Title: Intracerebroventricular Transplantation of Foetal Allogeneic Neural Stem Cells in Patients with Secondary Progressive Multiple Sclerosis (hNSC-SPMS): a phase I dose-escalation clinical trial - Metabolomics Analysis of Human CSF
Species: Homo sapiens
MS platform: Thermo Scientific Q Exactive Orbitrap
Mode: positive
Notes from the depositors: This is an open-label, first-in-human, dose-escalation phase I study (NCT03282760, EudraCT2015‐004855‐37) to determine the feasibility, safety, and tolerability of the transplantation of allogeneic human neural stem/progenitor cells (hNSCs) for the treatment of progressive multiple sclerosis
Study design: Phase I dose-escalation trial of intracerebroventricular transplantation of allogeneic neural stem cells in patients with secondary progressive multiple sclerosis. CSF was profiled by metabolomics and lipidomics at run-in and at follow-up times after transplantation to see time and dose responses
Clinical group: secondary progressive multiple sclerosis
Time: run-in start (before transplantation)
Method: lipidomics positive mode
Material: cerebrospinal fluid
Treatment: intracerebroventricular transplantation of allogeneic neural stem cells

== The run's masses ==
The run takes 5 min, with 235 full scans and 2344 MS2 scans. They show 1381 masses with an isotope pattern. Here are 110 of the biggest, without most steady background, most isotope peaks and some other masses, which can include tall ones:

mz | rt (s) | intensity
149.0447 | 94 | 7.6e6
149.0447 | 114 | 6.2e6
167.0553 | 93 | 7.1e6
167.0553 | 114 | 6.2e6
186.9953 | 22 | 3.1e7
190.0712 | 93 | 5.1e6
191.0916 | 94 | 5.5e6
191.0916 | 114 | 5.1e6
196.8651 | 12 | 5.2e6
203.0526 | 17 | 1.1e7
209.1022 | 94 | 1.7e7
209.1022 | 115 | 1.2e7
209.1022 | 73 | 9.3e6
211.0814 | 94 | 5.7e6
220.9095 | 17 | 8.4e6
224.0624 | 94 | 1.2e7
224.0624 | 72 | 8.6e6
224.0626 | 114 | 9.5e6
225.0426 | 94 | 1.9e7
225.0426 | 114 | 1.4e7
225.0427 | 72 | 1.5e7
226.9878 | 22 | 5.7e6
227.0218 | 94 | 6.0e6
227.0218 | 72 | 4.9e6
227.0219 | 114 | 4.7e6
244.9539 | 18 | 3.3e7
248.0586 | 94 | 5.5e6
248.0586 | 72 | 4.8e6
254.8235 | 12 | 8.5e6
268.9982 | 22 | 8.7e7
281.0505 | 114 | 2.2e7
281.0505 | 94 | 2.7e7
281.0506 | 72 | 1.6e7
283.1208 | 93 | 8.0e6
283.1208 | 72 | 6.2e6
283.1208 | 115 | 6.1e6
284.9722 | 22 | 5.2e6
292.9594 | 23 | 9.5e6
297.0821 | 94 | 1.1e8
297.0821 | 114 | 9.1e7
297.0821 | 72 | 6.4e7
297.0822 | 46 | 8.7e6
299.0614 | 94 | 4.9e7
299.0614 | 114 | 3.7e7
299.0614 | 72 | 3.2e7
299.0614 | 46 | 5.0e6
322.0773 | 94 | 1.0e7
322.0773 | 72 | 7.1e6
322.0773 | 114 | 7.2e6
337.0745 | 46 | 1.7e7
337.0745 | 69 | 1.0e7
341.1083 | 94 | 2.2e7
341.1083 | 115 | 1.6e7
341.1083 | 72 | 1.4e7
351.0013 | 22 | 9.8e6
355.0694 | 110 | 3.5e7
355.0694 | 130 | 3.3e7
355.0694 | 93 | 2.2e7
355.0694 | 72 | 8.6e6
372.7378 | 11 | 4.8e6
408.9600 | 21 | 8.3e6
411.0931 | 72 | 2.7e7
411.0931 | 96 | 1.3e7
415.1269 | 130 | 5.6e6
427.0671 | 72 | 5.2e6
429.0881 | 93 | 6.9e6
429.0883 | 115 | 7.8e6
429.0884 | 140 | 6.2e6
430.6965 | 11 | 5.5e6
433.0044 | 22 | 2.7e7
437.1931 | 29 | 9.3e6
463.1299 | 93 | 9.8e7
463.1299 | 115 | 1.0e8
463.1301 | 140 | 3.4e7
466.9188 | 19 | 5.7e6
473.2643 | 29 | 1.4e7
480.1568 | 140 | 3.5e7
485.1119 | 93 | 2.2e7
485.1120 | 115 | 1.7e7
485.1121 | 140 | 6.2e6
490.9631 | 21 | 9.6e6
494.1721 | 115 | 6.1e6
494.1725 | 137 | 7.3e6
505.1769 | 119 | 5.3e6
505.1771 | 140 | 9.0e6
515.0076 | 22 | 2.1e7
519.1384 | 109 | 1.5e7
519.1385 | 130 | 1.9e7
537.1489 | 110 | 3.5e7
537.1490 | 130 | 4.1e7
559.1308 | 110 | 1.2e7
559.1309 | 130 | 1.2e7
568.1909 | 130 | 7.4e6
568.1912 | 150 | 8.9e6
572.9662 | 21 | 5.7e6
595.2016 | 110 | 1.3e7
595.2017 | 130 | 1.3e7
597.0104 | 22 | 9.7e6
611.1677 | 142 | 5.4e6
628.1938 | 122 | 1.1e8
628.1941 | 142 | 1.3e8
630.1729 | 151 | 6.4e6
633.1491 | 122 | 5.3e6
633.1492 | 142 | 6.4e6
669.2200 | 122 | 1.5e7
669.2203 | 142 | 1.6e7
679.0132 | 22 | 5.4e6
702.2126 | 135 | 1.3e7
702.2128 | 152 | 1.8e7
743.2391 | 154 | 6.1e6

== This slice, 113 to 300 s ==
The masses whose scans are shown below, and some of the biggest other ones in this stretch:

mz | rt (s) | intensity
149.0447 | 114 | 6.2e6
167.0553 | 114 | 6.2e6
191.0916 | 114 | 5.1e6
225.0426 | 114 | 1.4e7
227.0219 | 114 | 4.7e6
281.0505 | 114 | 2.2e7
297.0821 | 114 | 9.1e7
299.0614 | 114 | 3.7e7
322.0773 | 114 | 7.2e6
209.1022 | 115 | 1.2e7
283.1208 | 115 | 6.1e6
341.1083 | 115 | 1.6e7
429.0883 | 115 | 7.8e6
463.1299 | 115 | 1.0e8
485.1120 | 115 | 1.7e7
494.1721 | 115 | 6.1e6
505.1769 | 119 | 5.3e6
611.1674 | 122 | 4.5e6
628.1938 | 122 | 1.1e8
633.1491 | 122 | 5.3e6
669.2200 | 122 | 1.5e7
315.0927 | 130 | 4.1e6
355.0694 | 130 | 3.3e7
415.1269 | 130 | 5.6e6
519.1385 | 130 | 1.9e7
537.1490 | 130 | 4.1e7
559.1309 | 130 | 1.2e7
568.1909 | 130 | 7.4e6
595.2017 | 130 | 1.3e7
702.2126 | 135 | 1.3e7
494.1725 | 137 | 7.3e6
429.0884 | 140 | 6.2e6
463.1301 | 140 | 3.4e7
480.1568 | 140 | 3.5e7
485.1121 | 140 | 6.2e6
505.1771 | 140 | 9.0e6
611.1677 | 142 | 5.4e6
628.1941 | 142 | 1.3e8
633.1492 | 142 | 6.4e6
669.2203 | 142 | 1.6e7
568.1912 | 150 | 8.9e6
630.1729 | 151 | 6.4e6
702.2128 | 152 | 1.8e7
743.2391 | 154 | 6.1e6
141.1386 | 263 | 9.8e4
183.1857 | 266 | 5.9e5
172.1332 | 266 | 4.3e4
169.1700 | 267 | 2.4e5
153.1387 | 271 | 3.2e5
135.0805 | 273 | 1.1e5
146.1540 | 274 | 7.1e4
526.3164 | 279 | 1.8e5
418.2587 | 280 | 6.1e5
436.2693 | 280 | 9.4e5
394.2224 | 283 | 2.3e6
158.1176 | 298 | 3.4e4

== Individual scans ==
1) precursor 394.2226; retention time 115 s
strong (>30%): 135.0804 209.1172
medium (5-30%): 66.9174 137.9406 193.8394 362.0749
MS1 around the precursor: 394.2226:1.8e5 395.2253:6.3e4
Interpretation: Likely Bisphenol A bis(2,3-dihydroxypropyl) ether, CC(C)(c1ccc(OCC(O)CO)cc1)c1ccc(OCC(O)CO)cc1 (C21H28O6, [M+NH4]+). Estimated probability 0.84. Likely class: Benzene and substituted derivatives.
Fragment ions:
135.0804 = C9H11O+
209.1172 = C12H17O3+ from *C(C)(C)c1ccc(OCC(O)CO)cc1
Ranked candidates for C21H28O6 [M+NH4]+:
Bisphenol A bis(2,3-dihydroxypropyl) ether, CC(C)(c1ccc(OCC(O)CO)cc1)c1ccc(OCC(O)CO)cc1 0.84
CC(C)(c1ccc(OCCOCO)cc1)c1ccc(OCCOCO)cc1 0.03
not listed 0.13

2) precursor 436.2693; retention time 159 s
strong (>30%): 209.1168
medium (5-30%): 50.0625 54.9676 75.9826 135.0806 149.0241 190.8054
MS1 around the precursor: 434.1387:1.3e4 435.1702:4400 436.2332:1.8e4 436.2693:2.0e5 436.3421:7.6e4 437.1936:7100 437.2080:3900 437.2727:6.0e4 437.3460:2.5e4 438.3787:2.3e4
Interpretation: Likely formula C24H34O6 ([M+NH4]+, ion C24H38NO6+). Estimated probability 0.95. Likely class: Benzene and substituted derivatives.
Fragment ions:
135.0806 = C9H11O+
149.0241 = C8H5O3+
209.1168 = C12H17O3+
Ranked candidates for C24H34O6 [M+NH4]+:
CC(C)OCC(O)COc1ccc(C(C)(C)c2ccc(OCC(O)CO)cc2)cc1 0.45
not listed 0.55

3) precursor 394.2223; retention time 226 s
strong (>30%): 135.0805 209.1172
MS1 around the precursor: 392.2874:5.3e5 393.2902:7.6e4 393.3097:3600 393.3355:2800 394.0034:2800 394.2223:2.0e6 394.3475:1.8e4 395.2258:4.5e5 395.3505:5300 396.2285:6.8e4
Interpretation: Composition C21H32NO6+; not identified further. Estimated probability 1.00. Likely class: Benzene and substituted derivatives.
Fragment ions:
135.0805 = C9H11O+
209.1172 = C12H17O3+

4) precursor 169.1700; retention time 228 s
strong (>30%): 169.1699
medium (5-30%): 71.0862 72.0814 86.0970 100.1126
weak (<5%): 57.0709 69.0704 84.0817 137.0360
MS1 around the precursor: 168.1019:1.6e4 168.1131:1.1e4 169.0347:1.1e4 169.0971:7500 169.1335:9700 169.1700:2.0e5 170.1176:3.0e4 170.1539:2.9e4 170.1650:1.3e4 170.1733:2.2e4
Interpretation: Composition C10H21N2+; not identified further. Estimated probability 0.99.
Fragment ions:
57.0709 = C4H9+
69.0704 = C5H9+
71.0862 = C5H11+ (C5H10N2 lost)
72.0814 = C4H10N+ (C6H11N lost)
84.0817 = C5H10N+ (C5H11N lost)
86.0970 = C5H12N+ (C5H9N lost)
100.1126 = C6H14N+ (C4H7N lost)
169.1699 = C10H21N2+ (precursor)

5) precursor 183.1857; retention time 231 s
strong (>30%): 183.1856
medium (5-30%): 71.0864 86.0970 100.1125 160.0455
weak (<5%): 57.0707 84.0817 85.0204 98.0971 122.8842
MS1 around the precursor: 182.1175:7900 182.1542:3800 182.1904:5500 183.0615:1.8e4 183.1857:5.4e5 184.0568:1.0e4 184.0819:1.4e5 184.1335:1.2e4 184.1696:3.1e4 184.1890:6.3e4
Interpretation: Composition C11H23N2+; not identified further. Estimated probability 0.99.
Fragment ions:
57.0707 = C4H9+
71.0864 = C5H11+
84.0817 = C5H10N+ (C6H13N lost)
86.0970 = C5H12N+ (C6H11N lost)
98.0971 = C6H12N+ (C5H11N lost)
100.1125 = C6H14N+ (C5H9N lost)
183.1856 = C11H23N2+ (precursor)

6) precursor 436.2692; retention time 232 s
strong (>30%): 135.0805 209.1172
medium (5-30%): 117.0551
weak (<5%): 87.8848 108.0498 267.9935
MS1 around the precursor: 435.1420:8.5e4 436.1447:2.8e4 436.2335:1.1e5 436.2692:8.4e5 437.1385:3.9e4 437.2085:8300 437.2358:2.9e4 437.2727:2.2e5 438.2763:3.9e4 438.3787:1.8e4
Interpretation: Likely CC(C)OCC(O)COc1ccc(C(C)(C)c2ccc(OCC(O)CO)cc2)cc1 (C24H34O6, [M+NH4]+). Estimated probability 0.78. Likely class: Benzene and substituted derivatives.
Fragment ions:
117.0551 = C5H9O3+
135.0805 = C9H11O+
209.1172 = C12H17O3+
Ranked candidates for C24H34O6 [M+NH4]+:
CC(C)OCC(O)COc1ccc(C(C)(C)c2ccc(OCC(O)CO)cc2)cc1 0.78
not listed 0.22

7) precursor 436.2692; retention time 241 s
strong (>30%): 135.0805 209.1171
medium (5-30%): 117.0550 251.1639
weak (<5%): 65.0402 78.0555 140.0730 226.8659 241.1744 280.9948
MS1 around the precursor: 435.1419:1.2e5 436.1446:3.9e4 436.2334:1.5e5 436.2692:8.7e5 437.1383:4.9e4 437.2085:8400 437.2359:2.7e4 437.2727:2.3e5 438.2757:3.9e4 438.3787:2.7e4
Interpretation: Likely CC(C)OCC(O)COc1ccc(C(C)(C)c2ccc(OCC(O)CO)cc2)cc1 (C24H34O6, [M+NH4]+). Estimated probability 0.78. Likely class: Benzene and substituted derivatives.
Fragment ions:
117.0550 = C5H9O3+
135.0805 = C9H11O+
209.1171 = C12H17O3+
251.1639 = C15H23O3+ from *C(C)(C)c1ccc(OCC(O)COC(C)C)cc1
Ranked candidates for C24H34O6 [M+NH4]+:
CC(C)OCC(O)COc1ccc(C(C)(C)c2ccc(OCC(O)CO)cc2)cc1 0.78
not listed 0.22

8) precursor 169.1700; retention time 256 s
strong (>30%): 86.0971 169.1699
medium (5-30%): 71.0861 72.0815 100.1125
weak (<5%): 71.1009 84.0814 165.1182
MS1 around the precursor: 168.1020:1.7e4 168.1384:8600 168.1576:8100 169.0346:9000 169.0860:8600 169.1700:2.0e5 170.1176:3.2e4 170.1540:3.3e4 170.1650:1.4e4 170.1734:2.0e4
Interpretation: Composition C10H21N2+; not identified further. Estimated probability 0.99.
Fragment ions:
71.0861 = C5H11+ (C5H10N2 lost)
72.0815 = C4H10N+ (C6H11N lost)
84.0814 = C5H10N+ (C5H11N lost)
86.0971 = C5H12N+ (C5H9N lost)
100.1125 = C6H14N+ (C4H7N lost)
169.1699 = C10H21N2+ (precursor)

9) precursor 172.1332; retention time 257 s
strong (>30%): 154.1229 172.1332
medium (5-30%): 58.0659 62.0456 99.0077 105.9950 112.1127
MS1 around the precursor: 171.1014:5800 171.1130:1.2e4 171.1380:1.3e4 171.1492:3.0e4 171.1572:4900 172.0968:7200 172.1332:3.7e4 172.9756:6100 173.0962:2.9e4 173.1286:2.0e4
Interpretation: Composition C9H18NO2+; not identified further. Estimated probability 0.96.
Fragment ions:
58.0659 = C3H8N+
112.1127 = C7H14N+ (C2H4O2 lost)
154.1229 = C9H16NO+ (H2O lost)
172.1332 = C9H18NO2+ (precursor)
Ranked candidates for C9H17NO2 [M+H]+:
3-hydroxy-1,5-dimethyl-3-propan-2-ylpyrrolidin-2-one, CC1CC(O)(C(C)C)C(=O)N1C 0.12
1-(4-hydroxy-1,4-dimethylpiperidin-3-yl)ethanone, CC(=O)C1CN(C)CCC1(C)O 0.06
not listed 0.82

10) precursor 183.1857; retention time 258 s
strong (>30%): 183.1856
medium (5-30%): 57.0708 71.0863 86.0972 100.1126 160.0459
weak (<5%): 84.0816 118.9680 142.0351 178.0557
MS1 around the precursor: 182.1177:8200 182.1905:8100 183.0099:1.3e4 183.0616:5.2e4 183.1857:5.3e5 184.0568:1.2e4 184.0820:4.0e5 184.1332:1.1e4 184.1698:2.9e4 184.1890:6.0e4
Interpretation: Composition C11H23N2+; not identified further. Estimated probability 0.99.
Fragment ions:
57.0708 = C4H9+
71.0863 = C5H11+
84.0816 = C5H10N+ (C6H13N lost)
86.0972 = C5H12N+ (C6H11N lost)
100.1126 = C6H14N+ (C5H9N lost)
183.1856 = C11H23N2+ (precursor)

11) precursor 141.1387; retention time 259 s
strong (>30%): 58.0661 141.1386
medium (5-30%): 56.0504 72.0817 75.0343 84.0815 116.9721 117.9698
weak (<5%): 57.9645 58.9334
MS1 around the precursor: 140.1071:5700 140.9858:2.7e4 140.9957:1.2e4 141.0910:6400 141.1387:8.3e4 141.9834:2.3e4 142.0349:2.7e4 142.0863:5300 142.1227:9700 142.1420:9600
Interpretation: Composition C8H17N2+; not identified further. Estimated probability 1.00.
Fragment ions:
56.0504 = C3H6N+ (C5H11N lost)
58.0661 = C3H8N+ (C5H9N lost)
72.0817 = C4H10N+ (C4H7N lost)
84.0815 = C5H10N+ (C3H7N lost)
141.1386 = C8H17N2+ (precursor)

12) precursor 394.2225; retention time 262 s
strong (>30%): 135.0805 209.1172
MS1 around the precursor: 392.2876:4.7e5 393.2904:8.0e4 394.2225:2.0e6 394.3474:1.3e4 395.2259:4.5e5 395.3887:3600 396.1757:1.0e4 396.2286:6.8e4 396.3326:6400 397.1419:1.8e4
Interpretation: [M+NH4]+ of C21H28O6: Bisphenol A bis(2,3-dihydroxypropyl) ether, CC(C)(c1ccc(OCC(O)CO)cc1)c1ccc(OCC(O)CO)cc1. Estimated probability 0.93. Likely class: Benzene and substituted derivatives.
Fragment ions:
135.0805 = C9H11O+
209.1172 = C12H17O3+ from *C(C)(C)c1ccc(OCC(O)CO)cc1
Ranked candidates for C21H28O6 [M+NH4]+:
Bisphenol A bis(2,3-dihydroxypropyl) ether, CC(C)(c1ccc(OCC(O)CO)cc1)c1ccc(OCC(O)CO)cc1 0.93
not listed 0.07

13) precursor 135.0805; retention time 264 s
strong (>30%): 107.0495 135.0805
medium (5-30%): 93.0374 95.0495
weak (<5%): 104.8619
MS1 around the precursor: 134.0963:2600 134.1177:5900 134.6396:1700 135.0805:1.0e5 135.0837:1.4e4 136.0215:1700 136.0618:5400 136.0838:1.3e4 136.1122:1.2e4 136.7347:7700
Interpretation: Composition C9H11O+; not identified further. May be an in-source fragment. Estimated probability 1.00.
Fragment ions:
95.0495 = C6H7O+ (C3H4 lost)
107.0495 = C7H7O+ (C2H4 lost)
135.0805 = C9H11O+ (precursor)

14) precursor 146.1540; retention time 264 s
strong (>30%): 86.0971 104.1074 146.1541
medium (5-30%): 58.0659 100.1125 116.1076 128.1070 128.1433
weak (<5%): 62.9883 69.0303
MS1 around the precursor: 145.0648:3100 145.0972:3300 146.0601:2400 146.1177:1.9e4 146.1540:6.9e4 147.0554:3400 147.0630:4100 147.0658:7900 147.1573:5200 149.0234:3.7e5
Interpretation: Likely formula C8H19NO ([M+H]+, ion C8H20NO+). Estimated probability 0.88. Likely class: Organonitrogen compounds.
Fragment ions:
58.0659 = C3H8N+ (C5H12O lost)
86.0971 = C5H12N+ (C3H8O lost)
100.1125 = C6H14N+ (C2H6O lost)
104.1074 = C5H14NO+ (C3H6 lost)
116.1076 = C6H14NO+ (C2H6 lost)
128.1433 = C8H18N+ (H2O lost)
146.1541 = C8H20NO+ (precursor)
Ranked candidates for C8H19NO [M+H]+:
N-ethyl-N-propylpropan-1-amine oxide, CCC[N+]([O-])(CC)CCC 0.31
CCCC[N+](C)([O-])CCC (in silico) 0.06
not listed 0.63

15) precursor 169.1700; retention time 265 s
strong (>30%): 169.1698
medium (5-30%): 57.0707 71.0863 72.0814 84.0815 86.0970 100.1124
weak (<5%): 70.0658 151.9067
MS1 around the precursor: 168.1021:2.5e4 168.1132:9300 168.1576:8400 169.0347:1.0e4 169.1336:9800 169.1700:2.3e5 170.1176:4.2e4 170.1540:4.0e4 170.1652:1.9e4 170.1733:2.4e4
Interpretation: Composition C10H21N2+; not identified further. Estimated probability 0.99.
Fragment ions:
57.0707 = C4H9+
70.0658 = C4H8N+ (C6H13N lost)
71.0863 = C5H11+ (C5H10N2 lost)
72.0814 = C4H10N+ (C6H11N lost)
84.0815 = C5H10N+ (C5H11N lost)
86.0970 = C5H12N+ (C5H9N lost)
100.1124 = C6H14N+ (C4H7N lost)
169.1698 = C10H21N2+ (precursor)

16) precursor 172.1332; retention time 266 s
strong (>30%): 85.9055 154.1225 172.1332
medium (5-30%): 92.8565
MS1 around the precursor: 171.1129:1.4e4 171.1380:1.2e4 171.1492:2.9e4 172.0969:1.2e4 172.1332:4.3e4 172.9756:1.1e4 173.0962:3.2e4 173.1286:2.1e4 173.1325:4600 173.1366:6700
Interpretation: Composition C9H18NO2+; not identified further. Estimated probability 0.98.
Fragment ions:
154.1225 = C9H16NO+ (H2O lost)
172.1332 = C9H18NO2+ (precursor)

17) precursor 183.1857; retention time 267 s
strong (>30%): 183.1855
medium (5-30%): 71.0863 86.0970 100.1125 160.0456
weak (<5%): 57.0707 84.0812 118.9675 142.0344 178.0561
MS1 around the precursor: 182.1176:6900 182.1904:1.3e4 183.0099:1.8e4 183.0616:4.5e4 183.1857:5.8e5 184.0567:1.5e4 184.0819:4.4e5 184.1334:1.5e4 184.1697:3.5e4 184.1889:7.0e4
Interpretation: Composition C11H23N2+; not identified further. Estimated probability 0.99.
Fragment ions:
57.0707 = C4H9+
71.0863 = C5H11+
84.0812 = C5H10N+ (C6H13N lost)
86.0970 = C5H12N+ (C6H11N lost)
100.1125 = C6H14N+ (C5H9N lost)
183.1855 = C11H23N2+ (precursor)

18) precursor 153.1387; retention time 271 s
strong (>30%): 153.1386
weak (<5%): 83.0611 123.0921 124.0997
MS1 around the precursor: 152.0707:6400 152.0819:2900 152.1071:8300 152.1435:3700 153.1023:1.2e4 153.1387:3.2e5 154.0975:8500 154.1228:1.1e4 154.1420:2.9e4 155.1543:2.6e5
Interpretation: Composition C9H17N2+; not identified further. Estimated probability 1.00.
Fragment ions:
83.0611 = C4H7N2+ (C5H10 lost)
123.0921 = C7H11N2+ (C2H6 lost)
153.1386 = C9H17N2+ (precursor)

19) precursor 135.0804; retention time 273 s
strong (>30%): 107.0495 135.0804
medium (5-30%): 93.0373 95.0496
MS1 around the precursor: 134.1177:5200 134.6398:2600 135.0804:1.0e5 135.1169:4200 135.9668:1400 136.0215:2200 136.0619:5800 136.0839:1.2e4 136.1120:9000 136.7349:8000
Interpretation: Composition C9H11O+; not identified further. May be an in-source fragment. Estimated probability 1.00.
Fragment ions:
95.0496 = C6H7O+ (C3H4 lost)
107.0495 = C7H7O+ (C2H4 lost)
135.0804 = C9H11O+ (precursor)

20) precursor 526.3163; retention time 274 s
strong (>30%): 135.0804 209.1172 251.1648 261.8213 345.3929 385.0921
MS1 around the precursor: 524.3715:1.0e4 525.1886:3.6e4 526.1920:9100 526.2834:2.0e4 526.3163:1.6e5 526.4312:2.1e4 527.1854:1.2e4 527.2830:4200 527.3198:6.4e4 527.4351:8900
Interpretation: Likely formula C31H40O6 ([M+NH4]+, ion C31H44NO6+). Estimated probability 0.92. Likely class: Benzene and substituted derivatives.
Fragment ions:
135.0804 = C9H11O+
209.1172 = C12H17O3+
251.1648 = C15H23O3+

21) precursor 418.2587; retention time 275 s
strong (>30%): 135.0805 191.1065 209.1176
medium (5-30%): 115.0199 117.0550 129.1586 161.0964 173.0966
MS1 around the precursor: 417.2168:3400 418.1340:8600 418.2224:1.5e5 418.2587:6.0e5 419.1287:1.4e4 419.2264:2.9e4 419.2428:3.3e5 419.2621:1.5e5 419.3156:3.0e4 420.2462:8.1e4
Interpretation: Composition C24H36NO5+; not identified further. Estimated probability 1.00. Likely class: Benzene and substituted derivatives.
Fragment ions:
117.0550 = C5H9O3+
135.0805 = C9H11O+
161.0964 = C11H13O+
173.0966 = C12H13O+
191.1065 = C12H15O2+
209.1176 = C12H17O3+

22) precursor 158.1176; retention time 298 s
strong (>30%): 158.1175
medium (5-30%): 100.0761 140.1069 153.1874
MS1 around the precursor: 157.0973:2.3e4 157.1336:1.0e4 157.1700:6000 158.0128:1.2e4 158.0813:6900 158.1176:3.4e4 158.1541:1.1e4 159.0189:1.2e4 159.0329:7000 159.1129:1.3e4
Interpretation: Composition C8H16NO2+; not identified further. Estimated probability 0.98.
Fragment ions:
100.0761 = C5H10NO+ (C3H6O lost)
140.1069 = C8H14NO+ (H2O lost)
158.1175 = C8H16NO2+ (precursor)

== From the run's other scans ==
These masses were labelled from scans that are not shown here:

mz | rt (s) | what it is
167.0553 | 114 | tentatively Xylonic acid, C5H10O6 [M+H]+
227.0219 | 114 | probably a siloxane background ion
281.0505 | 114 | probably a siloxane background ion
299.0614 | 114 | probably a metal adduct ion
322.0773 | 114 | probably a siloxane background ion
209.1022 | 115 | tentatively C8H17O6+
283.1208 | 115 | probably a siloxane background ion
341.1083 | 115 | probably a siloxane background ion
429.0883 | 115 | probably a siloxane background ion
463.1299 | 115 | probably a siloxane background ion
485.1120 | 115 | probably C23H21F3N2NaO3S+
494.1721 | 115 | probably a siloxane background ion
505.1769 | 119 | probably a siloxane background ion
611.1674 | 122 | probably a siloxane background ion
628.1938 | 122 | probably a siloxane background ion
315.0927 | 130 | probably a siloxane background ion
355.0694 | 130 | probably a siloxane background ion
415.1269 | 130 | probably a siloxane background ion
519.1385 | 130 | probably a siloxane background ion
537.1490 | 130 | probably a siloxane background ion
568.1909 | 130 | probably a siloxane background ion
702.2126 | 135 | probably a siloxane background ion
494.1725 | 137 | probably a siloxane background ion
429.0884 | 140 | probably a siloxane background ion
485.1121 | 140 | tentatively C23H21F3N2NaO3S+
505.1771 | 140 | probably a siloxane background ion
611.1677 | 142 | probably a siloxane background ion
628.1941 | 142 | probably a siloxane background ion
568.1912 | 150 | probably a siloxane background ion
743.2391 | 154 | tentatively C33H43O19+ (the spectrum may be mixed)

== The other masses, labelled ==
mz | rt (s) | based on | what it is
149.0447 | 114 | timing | probably [M+H-H2O]+ of the molecule that gives 167.0553 (tentatively Xylonic acid)
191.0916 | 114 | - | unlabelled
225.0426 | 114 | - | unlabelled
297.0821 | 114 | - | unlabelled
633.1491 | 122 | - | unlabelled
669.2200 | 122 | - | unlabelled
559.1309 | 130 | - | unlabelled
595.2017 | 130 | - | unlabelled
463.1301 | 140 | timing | probably [M+H]+ of the molecule that gives 485.1121 (tentatively C23H21F3N2O3S)
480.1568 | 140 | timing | probably [M+NH4]+ of the molecule that gives 485.1121 (tentatively C23H21F3N2O3S)
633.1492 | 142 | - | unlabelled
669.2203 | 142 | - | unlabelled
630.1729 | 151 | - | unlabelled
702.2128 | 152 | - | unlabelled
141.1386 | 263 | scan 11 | C8H17N2+
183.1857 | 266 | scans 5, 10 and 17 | C11H23N2+
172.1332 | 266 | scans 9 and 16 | C9H18NO2+
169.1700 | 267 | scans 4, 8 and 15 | C10H21N2+
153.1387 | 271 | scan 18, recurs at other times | C9H17N2+ (perhaps background, or a peak's tail)
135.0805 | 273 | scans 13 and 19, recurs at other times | C9H11O+ (perhaps background, or a peak's tail)
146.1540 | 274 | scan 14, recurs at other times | probably C8H19NO [M+H]+ (perhaps background, or a peak's tail)
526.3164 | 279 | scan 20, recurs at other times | probably C31H40O6 [M+NH4]+ (perhaps background, or a peak's tail)
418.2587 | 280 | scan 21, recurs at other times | C24H36NO5+ (perhaps background, or a peak's tail)
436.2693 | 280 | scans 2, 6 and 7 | likely CC(C)OCC(O)COc1ccc(C(C)(C)c2ccc(OCC(O)CO)cc2)cc1, C24H34O6 [M+NH4]+, usually a lab contaminant
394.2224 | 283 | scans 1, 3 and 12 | likely Bisphenol A bis(2,3-dihydroxypropyl) ether, C21H28O6 [M+NH4]+, usually a lab contaminant
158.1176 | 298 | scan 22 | C8H16NO2+

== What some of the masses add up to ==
- At 114 s, 2 masses probably come from one molecule, tentatively Xylonic acid (C5H10O6): 167.0553 [M+H]+ and 149.0447 [M+H-H2O]+.
- At 140 s, 3 masses probably come from one molecule, C23H21F3N2O3S: 485.1121 [M+Na]+, 463.1301 [M+H]+ and 480.1568 [M+NH4]+.